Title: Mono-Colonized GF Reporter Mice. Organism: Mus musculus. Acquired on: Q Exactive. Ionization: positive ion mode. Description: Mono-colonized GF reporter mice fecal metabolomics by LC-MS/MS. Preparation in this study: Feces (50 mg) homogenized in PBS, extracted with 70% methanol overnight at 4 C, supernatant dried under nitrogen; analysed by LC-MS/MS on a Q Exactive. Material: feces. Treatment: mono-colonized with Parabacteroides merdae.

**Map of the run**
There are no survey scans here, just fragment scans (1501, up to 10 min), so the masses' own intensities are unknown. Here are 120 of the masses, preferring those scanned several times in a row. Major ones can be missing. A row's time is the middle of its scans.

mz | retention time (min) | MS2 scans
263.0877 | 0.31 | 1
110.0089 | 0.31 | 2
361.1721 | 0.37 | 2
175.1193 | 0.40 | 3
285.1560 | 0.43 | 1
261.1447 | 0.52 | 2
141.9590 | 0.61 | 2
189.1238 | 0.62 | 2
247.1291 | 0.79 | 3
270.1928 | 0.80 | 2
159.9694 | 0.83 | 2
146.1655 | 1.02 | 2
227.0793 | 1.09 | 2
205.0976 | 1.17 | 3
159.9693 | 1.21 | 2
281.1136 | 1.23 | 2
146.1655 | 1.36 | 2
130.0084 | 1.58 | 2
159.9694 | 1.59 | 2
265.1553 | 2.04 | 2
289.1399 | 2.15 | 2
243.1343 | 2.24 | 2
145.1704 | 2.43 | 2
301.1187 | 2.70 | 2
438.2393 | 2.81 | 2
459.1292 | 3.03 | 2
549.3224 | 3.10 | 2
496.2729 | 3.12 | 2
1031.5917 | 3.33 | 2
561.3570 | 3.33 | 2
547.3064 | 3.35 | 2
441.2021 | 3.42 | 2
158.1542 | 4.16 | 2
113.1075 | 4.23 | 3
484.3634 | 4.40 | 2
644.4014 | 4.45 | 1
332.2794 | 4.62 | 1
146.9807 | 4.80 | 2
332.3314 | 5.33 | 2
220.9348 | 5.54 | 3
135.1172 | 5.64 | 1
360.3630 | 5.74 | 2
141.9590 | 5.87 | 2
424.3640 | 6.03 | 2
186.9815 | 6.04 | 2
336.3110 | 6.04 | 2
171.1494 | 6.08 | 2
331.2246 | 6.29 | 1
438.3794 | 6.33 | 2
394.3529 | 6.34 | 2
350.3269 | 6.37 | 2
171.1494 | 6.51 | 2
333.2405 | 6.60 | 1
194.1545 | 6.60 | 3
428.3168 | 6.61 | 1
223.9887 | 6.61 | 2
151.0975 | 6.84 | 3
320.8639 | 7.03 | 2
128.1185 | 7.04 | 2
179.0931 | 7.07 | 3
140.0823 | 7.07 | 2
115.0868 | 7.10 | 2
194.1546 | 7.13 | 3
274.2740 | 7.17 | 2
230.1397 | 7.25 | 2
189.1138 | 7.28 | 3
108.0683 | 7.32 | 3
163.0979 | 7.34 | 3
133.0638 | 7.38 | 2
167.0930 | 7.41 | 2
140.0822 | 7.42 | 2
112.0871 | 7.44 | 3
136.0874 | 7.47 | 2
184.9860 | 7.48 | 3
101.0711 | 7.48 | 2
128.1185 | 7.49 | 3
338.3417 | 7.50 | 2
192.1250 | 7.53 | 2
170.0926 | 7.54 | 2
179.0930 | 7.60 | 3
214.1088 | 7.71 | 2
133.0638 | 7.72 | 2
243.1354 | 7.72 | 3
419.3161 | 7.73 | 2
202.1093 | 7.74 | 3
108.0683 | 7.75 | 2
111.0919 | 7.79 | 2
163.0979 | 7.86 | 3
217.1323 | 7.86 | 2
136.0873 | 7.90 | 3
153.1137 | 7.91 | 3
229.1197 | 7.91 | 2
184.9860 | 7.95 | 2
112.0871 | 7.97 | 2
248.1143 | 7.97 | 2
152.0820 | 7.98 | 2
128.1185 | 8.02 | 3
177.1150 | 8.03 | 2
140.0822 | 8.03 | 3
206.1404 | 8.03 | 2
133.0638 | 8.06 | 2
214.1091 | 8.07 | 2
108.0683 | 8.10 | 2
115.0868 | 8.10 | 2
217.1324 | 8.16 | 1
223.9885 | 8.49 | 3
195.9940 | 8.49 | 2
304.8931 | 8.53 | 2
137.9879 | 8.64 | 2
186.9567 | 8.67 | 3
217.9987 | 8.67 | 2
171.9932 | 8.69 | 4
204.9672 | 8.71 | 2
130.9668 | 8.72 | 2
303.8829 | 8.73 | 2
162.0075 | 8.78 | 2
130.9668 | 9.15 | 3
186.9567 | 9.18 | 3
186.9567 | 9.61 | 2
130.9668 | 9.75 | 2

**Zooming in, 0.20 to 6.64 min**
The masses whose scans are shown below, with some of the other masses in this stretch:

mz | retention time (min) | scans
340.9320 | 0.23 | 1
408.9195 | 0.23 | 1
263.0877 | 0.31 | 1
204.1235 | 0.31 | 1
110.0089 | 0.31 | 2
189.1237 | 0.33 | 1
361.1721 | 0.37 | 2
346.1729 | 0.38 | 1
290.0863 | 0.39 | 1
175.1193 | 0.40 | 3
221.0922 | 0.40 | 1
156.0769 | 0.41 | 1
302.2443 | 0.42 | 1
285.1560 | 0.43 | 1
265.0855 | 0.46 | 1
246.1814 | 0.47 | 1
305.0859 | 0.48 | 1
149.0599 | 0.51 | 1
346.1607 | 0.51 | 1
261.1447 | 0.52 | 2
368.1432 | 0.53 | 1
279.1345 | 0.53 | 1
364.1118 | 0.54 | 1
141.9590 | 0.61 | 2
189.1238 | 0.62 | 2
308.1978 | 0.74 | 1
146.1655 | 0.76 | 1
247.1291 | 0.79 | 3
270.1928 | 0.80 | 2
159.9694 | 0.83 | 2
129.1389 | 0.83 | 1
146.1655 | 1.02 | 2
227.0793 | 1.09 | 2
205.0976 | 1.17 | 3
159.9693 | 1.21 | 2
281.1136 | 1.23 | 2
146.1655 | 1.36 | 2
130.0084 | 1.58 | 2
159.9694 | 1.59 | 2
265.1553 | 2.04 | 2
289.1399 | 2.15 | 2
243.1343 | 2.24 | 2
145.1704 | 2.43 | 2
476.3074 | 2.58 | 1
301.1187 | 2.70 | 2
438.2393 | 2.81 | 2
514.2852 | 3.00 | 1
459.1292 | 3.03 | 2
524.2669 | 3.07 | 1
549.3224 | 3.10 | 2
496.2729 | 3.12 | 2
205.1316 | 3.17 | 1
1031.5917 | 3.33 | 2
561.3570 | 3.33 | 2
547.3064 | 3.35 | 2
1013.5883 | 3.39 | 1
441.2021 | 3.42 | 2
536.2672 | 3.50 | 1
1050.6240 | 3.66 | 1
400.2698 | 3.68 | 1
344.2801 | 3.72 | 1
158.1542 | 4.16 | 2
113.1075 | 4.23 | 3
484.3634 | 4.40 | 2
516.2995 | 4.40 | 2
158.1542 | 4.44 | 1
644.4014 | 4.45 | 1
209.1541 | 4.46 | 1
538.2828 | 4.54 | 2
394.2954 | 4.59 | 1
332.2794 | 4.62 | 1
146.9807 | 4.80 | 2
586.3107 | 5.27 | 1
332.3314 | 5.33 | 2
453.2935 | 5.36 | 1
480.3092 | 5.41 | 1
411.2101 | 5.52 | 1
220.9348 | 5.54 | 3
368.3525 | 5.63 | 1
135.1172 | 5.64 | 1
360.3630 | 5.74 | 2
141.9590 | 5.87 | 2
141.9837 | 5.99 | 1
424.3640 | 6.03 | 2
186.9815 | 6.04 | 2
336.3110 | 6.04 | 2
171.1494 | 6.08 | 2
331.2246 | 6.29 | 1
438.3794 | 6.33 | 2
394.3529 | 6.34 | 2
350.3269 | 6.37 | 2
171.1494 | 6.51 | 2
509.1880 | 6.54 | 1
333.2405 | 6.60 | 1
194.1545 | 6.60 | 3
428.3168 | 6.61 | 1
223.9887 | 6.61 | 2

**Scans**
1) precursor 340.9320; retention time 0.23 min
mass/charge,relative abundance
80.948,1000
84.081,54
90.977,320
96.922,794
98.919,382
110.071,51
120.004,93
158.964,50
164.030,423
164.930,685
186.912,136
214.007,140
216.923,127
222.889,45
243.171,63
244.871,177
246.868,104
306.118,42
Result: Reads as inorganic or metal-containing ion. A better scan would help confirm this.

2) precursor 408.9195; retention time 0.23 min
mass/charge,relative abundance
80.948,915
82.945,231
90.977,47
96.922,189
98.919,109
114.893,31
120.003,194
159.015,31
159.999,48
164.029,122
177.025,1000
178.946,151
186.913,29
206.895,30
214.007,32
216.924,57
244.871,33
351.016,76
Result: Reads as inorganic or metal-containing ion.

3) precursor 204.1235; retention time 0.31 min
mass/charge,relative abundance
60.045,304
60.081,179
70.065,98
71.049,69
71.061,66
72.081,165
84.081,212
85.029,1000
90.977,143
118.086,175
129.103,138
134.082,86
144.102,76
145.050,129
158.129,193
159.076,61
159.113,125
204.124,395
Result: The ion is C9H18NO4+.

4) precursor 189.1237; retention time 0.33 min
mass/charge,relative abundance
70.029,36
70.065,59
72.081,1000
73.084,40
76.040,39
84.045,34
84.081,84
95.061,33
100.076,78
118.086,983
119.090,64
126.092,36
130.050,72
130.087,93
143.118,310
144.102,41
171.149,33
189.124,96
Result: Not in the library, but it fragments like Gly-Val (CC(C)C(NC(=O)CN)C(=O)O) offset by +14.0157 = +CH2. That gives C8H16N2O3 ([M+H]+). Likely change: one more CH2 (methylated form or homolog). Treat the relationship as a lead only.

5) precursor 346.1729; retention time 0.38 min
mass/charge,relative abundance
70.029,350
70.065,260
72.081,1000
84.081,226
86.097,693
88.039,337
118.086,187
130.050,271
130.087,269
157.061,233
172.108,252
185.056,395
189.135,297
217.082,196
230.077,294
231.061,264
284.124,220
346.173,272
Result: Tentative composition C13H24N5O6+.

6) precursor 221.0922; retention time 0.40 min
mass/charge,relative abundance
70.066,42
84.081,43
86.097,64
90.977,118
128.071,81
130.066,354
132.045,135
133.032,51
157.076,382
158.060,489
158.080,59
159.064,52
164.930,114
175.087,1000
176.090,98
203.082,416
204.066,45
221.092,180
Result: Likely formula C11H12N2O3 ([M+H]+, ion C11H13N2O3+).
Ranked candidates for C11H12N2O3 [M+H]+:
- Oxindolylalanine, NC(CC1C(=O)Nc2ccccc21)C(=O)O, p=0.38
- 2-amino-3-(3-hydroxyindol-3-yl)propanoic acid, NC(CC1(O)C=Nc2ccccc21)C(=O)O, p=0.06
- O=CC1CC2(O)c3ccccc3NC2(O)N1, p=0.04
- none of these, p=0.52

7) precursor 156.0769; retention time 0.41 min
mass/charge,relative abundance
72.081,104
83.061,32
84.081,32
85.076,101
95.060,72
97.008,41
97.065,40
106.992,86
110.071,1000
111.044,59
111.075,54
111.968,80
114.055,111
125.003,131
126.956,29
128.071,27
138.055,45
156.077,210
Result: Likely formula C6H9N3O2 ([M+H]+, ion C6H10N3O2+).
Ranked candidates for C6H9N3O2 [M+H]+:
- histidine, NC(Cc1c[nH]cn1)C(=O)O, p=0.38
- none of these, p=0.62

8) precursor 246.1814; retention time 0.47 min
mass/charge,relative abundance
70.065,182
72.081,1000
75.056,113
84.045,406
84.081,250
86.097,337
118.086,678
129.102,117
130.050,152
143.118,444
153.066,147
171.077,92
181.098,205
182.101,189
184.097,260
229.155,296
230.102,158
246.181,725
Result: Likely formula C11H23N3O3 ([M+H]+, ion C11H24N3O3+).
Ranked candidates for C11H23N3O3 [M+H]+:
- N8-succinylspermidine, NCCCNCCCCNC(=O)CCC(=O)O, p=0.24
- none of these, p=0.76

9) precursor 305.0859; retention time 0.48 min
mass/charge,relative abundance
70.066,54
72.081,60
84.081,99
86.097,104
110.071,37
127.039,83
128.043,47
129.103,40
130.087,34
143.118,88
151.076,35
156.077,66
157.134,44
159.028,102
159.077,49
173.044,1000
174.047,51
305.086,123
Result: Likely formula C11H14N4O5 ([M+Na]+, ion C11H14N4NaO5+).
Ranked candidates for C11H14N4O5 [M+Na]+:
- 1-Methylinosine, Cn1cnc2c(ncn2C2OC(CO)C(O)C2O)c1=O, p=0.08
- 6-O-methylinosine, COc1ncnc2c1ncn2C1OC(CO)C(O)C1O, p=0.06
- none of these, p=0.86

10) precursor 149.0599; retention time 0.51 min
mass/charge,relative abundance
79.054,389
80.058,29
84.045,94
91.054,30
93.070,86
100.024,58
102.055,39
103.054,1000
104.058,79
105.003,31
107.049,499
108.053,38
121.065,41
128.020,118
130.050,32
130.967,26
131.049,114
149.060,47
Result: Likely formula C9H8O2 ([M+H]+, ion C9H9O2+).

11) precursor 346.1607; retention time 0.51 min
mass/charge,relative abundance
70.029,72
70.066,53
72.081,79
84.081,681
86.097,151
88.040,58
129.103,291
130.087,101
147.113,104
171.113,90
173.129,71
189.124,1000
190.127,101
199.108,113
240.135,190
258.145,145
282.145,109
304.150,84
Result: Likely formula C14H23N3O7 ([M+H]+, ion C14H24N3O7+).

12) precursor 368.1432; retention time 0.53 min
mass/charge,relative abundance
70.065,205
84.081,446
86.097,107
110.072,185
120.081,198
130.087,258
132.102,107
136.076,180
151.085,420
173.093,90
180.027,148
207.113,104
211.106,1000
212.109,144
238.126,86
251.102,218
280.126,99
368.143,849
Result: Appears at about the same time as scan 11, and together they fit one molecule, C14H23N3O7, as [M+H]+ there and [M+Na]+ here. That would make the ion C14H23N3NaO7+.

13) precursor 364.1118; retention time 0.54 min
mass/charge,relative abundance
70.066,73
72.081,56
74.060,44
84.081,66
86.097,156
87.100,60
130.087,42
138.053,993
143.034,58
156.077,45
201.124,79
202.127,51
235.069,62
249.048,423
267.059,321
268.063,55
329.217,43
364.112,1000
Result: Likely formula C14H19N3O7 ([M+Na]+, ion C14H19N3NaO7+). This ion alone may not settle the call.

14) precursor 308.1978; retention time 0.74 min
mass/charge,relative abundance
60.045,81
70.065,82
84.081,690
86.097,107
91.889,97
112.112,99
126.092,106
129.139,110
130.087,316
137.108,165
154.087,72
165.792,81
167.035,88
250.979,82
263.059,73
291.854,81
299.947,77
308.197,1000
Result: Tentative composition C16H26N3O3+. A better scan would help confirm this.

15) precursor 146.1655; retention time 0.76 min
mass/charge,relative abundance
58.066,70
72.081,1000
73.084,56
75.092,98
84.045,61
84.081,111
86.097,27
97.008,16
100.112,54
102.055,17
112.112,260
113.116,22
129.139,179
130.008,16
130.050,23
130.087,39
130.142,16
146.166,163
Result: [M+H]+ of spermidine (C7H19N3); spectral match. NCCCCNCCCN. (Organonitrogen compounds)

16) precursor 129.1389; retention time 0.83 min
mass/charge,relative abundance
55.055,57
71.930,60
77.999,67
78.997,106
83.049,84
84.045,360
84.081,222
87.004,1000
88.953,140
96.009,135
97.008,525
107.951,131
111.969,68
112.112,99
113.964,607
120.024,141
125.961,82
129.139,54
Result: Comes out with scan 15, and the two masses fit one molecule, C7H19N3, as [M+H]+ there and [M+H-NH3]+ here. The ion is then C7H17N2+.

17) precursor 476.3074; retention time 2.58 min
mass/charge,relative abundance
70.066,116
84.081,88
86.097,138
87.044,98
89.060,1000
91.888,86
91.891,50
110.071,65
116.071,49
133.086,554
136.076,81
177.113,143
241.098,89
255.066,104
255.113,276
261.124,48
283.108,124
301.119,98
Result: Likely decaethylene glycol, OCCOCCOCCOCCOCCOCCOCCOCCOCCOCCO (C20H42O11, [M+NH4]+). Class: Organooxygen compounds.
Ranked candidates for C20H42O11 [M+NH4]+:
- decaethylene glycol, OCCOCCOCCOCCOCCOCCOCCOCCOCCOCCO, p=0.85
- none of these, p=0.15

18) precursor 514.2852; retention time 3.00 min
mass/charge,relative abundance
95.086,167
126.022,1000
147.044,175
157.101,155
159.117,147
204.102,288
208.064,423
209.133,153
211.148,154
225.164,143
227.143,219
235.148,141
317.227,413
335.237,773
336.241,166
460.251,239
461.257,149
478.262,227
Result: [M+H]+ of C26H43NO7S; best candidate, uncertain: 7-oxo-taurodeoxycholate, CC(CCC(=O)NCCS(=O)(=O)O)C1CCC2C3C(=O)CC4CC(O)CCC4(C)C3CC(O)C12C. Class: Steroids and steroid derivatives.
Ranked candidates for C26H43NO7S [M+H]+:
- 7-oxo-taurodeoxycholate, CC(CCC(=O)NCCS(=O)(=O)O)C1CCC2C3C(=O)CC4CC(O)CCC4(C)C3CC(O)C12C, p=0.51
- none of these, p=0.49

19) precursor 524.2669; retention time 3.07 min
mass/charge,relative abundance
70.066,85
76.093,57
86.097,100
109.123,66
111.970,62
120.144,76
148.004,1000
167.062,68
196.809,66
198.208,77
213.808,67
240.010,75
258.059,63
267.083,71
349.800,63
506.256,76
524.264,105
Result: Likely formula C25H43NO7S ([M+Na]+, ion C25H43NNaO7S+). This ion alone may not settle the call.

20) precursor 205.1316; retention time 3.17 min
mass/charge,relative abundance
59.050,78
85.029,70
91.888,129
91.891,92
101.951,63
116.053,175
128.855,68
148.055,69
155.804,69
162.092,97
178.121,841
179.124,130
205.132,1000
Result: Precursor loses HCN to 178.121. The ion is C10H18N2NaO+. A better scan would help confirm this.

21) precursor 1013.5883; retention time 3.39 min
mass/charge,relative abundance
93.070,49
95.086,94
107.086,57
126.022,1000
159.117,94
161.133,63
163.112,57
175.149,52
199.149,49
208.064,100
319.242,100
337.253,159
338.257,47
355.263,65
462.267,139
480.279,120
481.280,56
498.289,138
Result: Fragments with one fitting formula: 163.112 C11H15O+, 161.133 C12H17+, 159.117 C12H15+, 107.086 C8H11+, 95.086 C7H11+. No confident formula. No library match.

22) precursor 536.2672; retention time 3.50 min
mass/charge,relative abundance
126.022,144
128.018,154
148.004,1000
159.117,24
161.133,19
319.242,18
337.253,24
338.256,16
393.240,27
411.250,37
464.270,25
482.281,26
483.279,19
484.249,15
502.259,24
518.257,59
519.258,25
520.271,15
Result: Tentatively CC(CCC(=O)NCCS(=O)(=O)O)C1CCC2C3C(O)CC4CC(O)CCC4(C)C3CC(=O)C12C or a related isomer (C26H43NO7S, [M+Na]+). Class: Steroids and steroid derivatives.

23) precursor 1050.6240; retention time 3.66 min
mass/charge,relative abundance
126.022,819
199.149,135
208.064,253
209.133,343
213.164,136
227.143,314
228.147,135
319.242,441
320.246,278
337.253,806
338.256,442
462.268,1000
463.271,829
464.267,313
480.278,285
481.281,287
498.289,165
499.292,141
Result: No confident formula. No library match.

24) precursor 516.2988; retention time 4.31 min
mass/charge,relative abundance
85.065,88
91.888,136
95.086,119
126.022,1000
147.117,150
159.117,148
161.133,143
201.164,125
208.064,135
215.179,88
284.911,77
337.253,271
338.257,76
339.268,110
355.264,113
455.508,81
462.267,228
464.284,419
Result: Precursor loses 3 H2O to 462.267. Tentatively Taurocholic acid, CC(CCC(=O)NCCS(=O)(=O)O)C1CCC2C3C(O)CC4CC(O)CCC4(C)C3CC(O)C12C or a related isomer (C26H45NO7S, [M+H]+). Class: Steroids and steroid derivatives.

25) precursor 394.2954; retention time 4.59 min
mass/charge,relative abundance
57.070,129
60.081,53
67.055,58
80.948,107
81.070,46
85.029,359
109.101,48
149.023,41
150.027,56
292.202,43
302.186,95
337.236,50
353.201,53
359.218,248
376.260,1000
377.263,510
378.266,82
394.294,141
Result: Tentative composition C23H40NO4+.

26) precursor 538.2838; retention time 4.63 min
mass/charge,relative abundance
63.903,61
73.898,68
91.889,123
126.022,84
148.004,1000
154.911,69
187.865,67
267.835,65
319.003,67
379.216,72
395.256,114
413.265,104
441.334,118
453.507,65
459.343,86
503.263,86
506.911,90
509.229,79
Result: Likely formula C26H45NO7S ([M+Na]+, ion C26H45NNaO7S+). Class: Steroids and steroid derivatives. A better scan would help confirm this.
Ranked candidates for C26H45NO7S [M+Na]+:
- Taurocholic acid, CC(CCC(=O)NCCS(=O)(=O)O)C1CCC2C3C(O)CC4CC(O)CCC4(C)C3CC(O)C12C, p=0.11
- taurohyocholic acid, CC(CCC(=O)NCCS(=O)(=O)O)C1CCC2C3C(O)C(O)C4CC(O)CCC4(C)C3CCC12C, p=0.04
- CC(CCC(=O)NCCS(=O)(=O)O)C1CCC2C3CC(O)C4CC(O)CCC4(C)C3CC(O)C12C, p=0.04
- none of these, p=0.81

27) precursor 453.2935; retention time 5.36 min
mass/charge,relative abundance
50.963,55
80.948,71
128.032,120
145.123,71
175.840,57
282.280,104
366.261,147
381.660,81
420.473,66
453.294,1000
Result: Tentative composition C22H42N2NaO6+. A better scan would help confirm this.

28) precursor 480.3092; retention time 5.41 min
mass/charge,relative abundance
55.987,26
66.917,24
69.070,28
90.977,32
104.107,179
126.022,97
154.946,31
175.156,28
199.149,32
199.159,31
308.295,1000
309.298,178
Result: Tentatively GP-NAE 18:1, CCCCCCCCC=CCCCCCCCC(=O)NCCOP(=O)(O)OCC(O)CO or a related isomer (C23H46NO7P, [M+H]+). Class: Glycerophospholipids.

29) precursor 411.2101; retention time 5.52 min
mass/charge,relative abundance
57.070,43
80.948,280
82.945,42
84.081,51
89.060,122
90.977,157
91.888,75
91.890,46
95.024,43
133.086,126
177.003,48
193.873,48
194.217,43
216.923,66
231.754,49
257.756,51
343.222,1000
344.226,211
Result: Fragments with one fitting formula: 133.086 C6H13O3+, 89.060 C4H9O2+, 84.081 C5H10N+. No confident formula. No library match.

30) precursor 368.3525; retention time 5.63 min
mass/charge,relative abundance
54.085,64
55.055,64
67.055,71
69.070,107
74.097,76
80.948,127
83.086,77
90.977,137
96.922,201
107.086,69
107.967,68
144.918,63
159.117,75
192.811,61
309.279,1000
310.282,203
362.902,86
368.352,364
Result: Precursor loses C3H9N to 309.279. Tentative composition C23H46NO2+.

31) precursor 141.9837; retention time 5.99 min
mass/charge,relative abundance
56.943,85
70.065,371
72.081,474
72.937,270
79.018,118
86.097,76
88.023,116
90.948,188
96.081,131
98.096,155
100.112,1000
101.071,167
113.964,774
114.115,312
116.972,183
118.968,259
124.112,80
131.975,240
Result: Fragments with one fitting formula: 79.018 C5H3O+. No confident formula. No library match.

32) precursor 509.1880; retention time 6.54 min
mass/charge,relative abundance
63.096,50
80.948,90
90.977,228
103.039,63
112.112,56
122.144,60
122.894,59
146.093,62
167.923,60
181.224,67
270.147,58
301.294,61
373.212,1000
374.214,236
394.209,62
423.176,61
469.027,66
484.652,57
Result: Fragments with one fitting formula: 146.093 C5H12N3O2+, 103.039 C4H7O3+. No confident formula. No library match.

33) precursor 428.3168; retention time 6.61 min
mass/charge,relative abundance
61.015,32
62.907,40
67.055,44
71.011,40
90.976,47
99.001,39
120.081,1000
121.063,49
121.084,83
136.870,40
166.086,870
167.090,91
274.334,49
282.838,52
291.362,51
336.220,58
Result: Likely formula C27H41NO3 ([M+H]+, ion C27H42NO3+). Class: Carboxylic acids and derivatives. A better scan would help confirm this.

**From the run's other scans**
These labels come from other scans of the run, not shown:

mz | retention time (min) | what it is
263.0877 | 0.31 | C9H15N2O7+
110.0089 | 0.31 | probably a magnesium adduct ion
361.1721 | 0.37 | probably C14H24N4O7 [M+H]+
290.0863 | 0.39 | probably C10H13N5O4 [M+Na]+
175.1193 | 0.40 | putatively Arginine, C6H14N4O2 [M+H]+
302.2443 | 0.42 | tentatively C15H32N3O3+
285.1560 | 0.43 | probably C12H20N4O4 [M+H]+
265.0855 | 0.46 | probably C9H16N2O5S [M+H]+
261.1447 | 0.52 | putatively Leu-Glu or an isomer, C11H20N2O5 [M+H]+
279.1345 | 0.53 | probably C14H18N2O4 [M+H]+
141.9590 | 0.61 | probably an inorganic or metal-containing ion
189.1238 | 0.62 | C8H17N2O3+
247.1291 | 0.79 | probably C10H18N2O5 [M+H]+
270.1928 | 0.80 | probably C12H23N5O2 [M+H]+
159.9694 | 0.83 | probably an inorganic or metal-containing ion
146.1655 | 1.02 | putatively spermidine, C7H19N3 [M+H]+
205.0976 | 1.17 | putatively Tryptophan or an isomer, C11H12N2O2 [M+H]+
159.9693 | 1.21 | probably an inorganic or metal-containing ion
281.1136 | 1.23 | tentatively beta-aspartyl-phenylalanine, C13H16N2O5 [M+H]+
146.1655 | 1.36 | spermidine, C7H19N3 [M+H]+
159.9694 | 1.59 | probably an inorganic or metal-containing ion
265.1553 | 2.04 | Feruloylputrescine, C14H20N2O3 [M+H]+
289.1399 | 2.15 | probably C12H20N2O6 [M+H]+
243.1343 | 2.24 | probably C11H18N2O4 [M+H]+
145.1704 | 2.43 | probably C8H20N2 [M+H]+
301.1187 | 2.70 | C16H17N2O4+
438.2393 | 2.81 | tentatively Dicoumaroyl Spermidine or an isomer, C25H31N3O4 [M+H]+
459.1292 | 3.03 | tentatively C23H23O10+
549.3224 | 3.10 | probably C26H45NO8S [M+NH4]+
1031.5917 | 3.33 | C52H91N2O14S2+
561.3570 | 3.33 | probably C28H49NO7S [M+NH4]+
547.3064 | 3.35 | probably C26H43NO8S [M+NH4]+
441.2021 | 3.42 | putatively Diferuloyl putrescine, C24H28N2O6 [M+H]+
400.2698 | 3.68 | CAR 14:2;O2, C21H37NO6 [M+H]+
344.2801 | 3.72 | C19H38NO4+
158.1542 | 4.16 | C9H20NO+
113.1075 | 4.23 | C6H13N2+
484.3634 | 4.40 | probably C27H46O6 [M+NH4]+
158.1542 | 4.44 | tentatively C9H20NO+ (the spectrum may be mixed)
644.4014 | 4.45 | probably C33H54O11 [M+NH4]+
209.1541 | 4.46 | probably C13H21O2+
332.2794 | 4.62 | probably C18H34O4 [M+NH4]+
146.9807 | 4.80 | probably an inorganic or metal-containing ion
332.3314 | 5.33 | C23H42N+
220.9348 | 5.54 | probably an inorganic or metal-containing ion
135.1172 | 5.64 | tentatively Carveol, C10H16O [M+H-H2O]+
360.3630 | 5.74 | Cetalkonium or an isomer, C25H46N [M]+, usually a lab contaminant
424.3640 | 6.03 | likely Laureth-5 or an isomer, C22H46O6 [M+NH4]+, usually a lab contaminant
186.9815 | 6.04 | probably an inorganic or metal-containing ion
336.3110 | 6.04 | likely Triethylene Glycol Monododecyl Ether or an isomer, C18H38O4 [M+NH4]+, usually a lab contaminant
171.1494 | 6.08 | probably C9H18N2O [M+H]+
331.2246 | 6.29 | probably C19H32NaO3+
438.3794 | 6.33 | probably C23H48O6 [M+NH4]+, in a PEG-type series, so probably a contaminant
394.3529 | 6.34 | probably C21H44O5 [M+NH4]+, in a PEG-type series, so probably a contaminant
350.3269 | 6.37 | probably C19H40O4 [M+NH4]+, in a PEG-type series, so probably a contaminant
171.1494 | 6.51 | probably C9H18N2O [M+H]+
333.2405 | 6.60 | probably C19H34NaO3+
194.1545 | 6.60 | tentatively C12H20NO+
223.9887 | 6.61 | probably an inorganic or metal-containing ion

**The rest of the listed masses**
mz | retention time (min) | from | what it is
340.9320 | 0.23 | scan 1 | probably an inorganic or metal-containing ion
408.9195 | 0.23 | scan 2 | probably an inorganic or metal-containing ion
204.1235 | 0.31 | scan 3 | C9H18NO4+
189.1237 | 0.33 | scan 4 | probably C8H16N2O3 [M+H]+
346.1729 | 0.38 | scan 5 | tentatively C13H24N5O6+
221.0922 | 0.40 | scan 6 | probably C11H12N2O3 [M+H]+
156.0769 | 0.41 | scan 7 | probably C6H9N3O2 [M+H]+
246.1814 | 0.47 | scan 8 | probably C11H23N3O3 [M+H]+
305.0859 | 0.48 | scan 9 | probably C11H14N4O5 [M+Na]+
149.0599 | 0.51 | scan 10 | probably C9H8O2 [M+H]+
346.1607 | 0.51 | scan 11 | probably C14H23N3O7 [M+H]+
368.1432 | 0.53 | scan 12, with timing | probably [M+Na]+ of the molecule that gives 346.1607 (C14H23N3O7)
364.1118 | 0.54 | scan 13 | probably C14H19N3O7 [M+Na]+
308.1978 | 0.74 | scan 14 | tentatively C16H26N3O3+
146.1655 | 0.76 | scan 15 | putatively spermidine, C7H19N3 [M+H]+
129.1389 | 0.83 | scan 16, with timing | probably [M+H-NH3]+ of the molecule that gives 146.1655 (putatively spermidine)
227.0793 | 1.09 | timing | probably [M+Na]+ of the molecule that gives 205.0976 (putatively Tryptophan or an isomer)
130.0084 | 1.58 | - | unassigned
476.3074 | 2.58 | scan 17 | likely decaethylene glycol, C20H42O11 [M+NH4]+, usually a lab contaminant
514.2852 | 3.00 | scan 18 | tentatively 7-oxo-taurodeoxycholate, C26H43NO7S [M+H]+
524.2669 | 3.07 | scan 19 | probably C25H43NO7S [M+Na]+
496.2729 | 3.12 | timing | probably [M+H-2H2O]+ of the molecule that gives 549.3224 (C26H45NO8S)
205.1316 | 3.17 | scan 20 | probably C10H18N2NaO+
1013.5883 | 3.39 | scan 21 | unassigned
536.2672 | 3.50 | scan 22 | tentatively CC(CCC(=O)NCCS(=O)(=O)O)C1CCC2C3C(O)CC4CC(O)CCC4(C)C3CC(=O)C12C or an isomer, C26H43NO7S [M+Na]+
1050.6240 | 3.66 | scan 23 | unassigned
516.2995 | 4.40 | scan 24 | tentatively Taurocholic acid or an isomer, C26H45NO7S [M+H]+
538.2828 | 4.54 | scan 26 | probably C26H45NO7S [M+Na]+
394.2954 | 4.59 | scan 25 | tentatively C23H40NO4+
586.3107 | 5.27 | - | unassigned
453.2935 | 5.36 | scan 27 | tentatively C22H42N2NaO6+
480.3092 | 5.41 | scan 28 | tentatively GP-NAE 18:1 or an isomer, C23H46NO7P [M+H]+
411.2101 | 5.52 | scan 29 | unassigned
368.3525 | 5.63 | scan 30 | tentatively C23H46NO2+
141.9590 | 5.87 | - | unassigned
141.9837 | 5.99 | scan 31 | unassigned
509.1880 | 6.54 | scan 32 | unassigned
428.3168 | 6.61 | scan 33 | probably C27H41NO3 [M+H]+

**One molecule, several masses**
- At 0.51 min, 2 masses probably come from one molecule, C14H23N3O7: 346.1607 [M+H]+ and 368.1432 [M+Na]+.
- At 0.76 min, 2 masses probably come from one molecule, putatively spermidine (C7H19N3): 146.1655 [M+H]+ and 129.1389 [M+H-NH3]+.
- At 1.17 min, 2 masses probably come from one molecule, putatively Tryptophan or an isomer (C11H12N2O2): 205.0976 [M+H]+ and 227.0793 [M+Na]+.
- At 3.10 min, 2 masses probably come from one molecule, C26H45NO8S: 549.3224 [M+NH4]+ and 496.2729 [M+H-2H2O]+.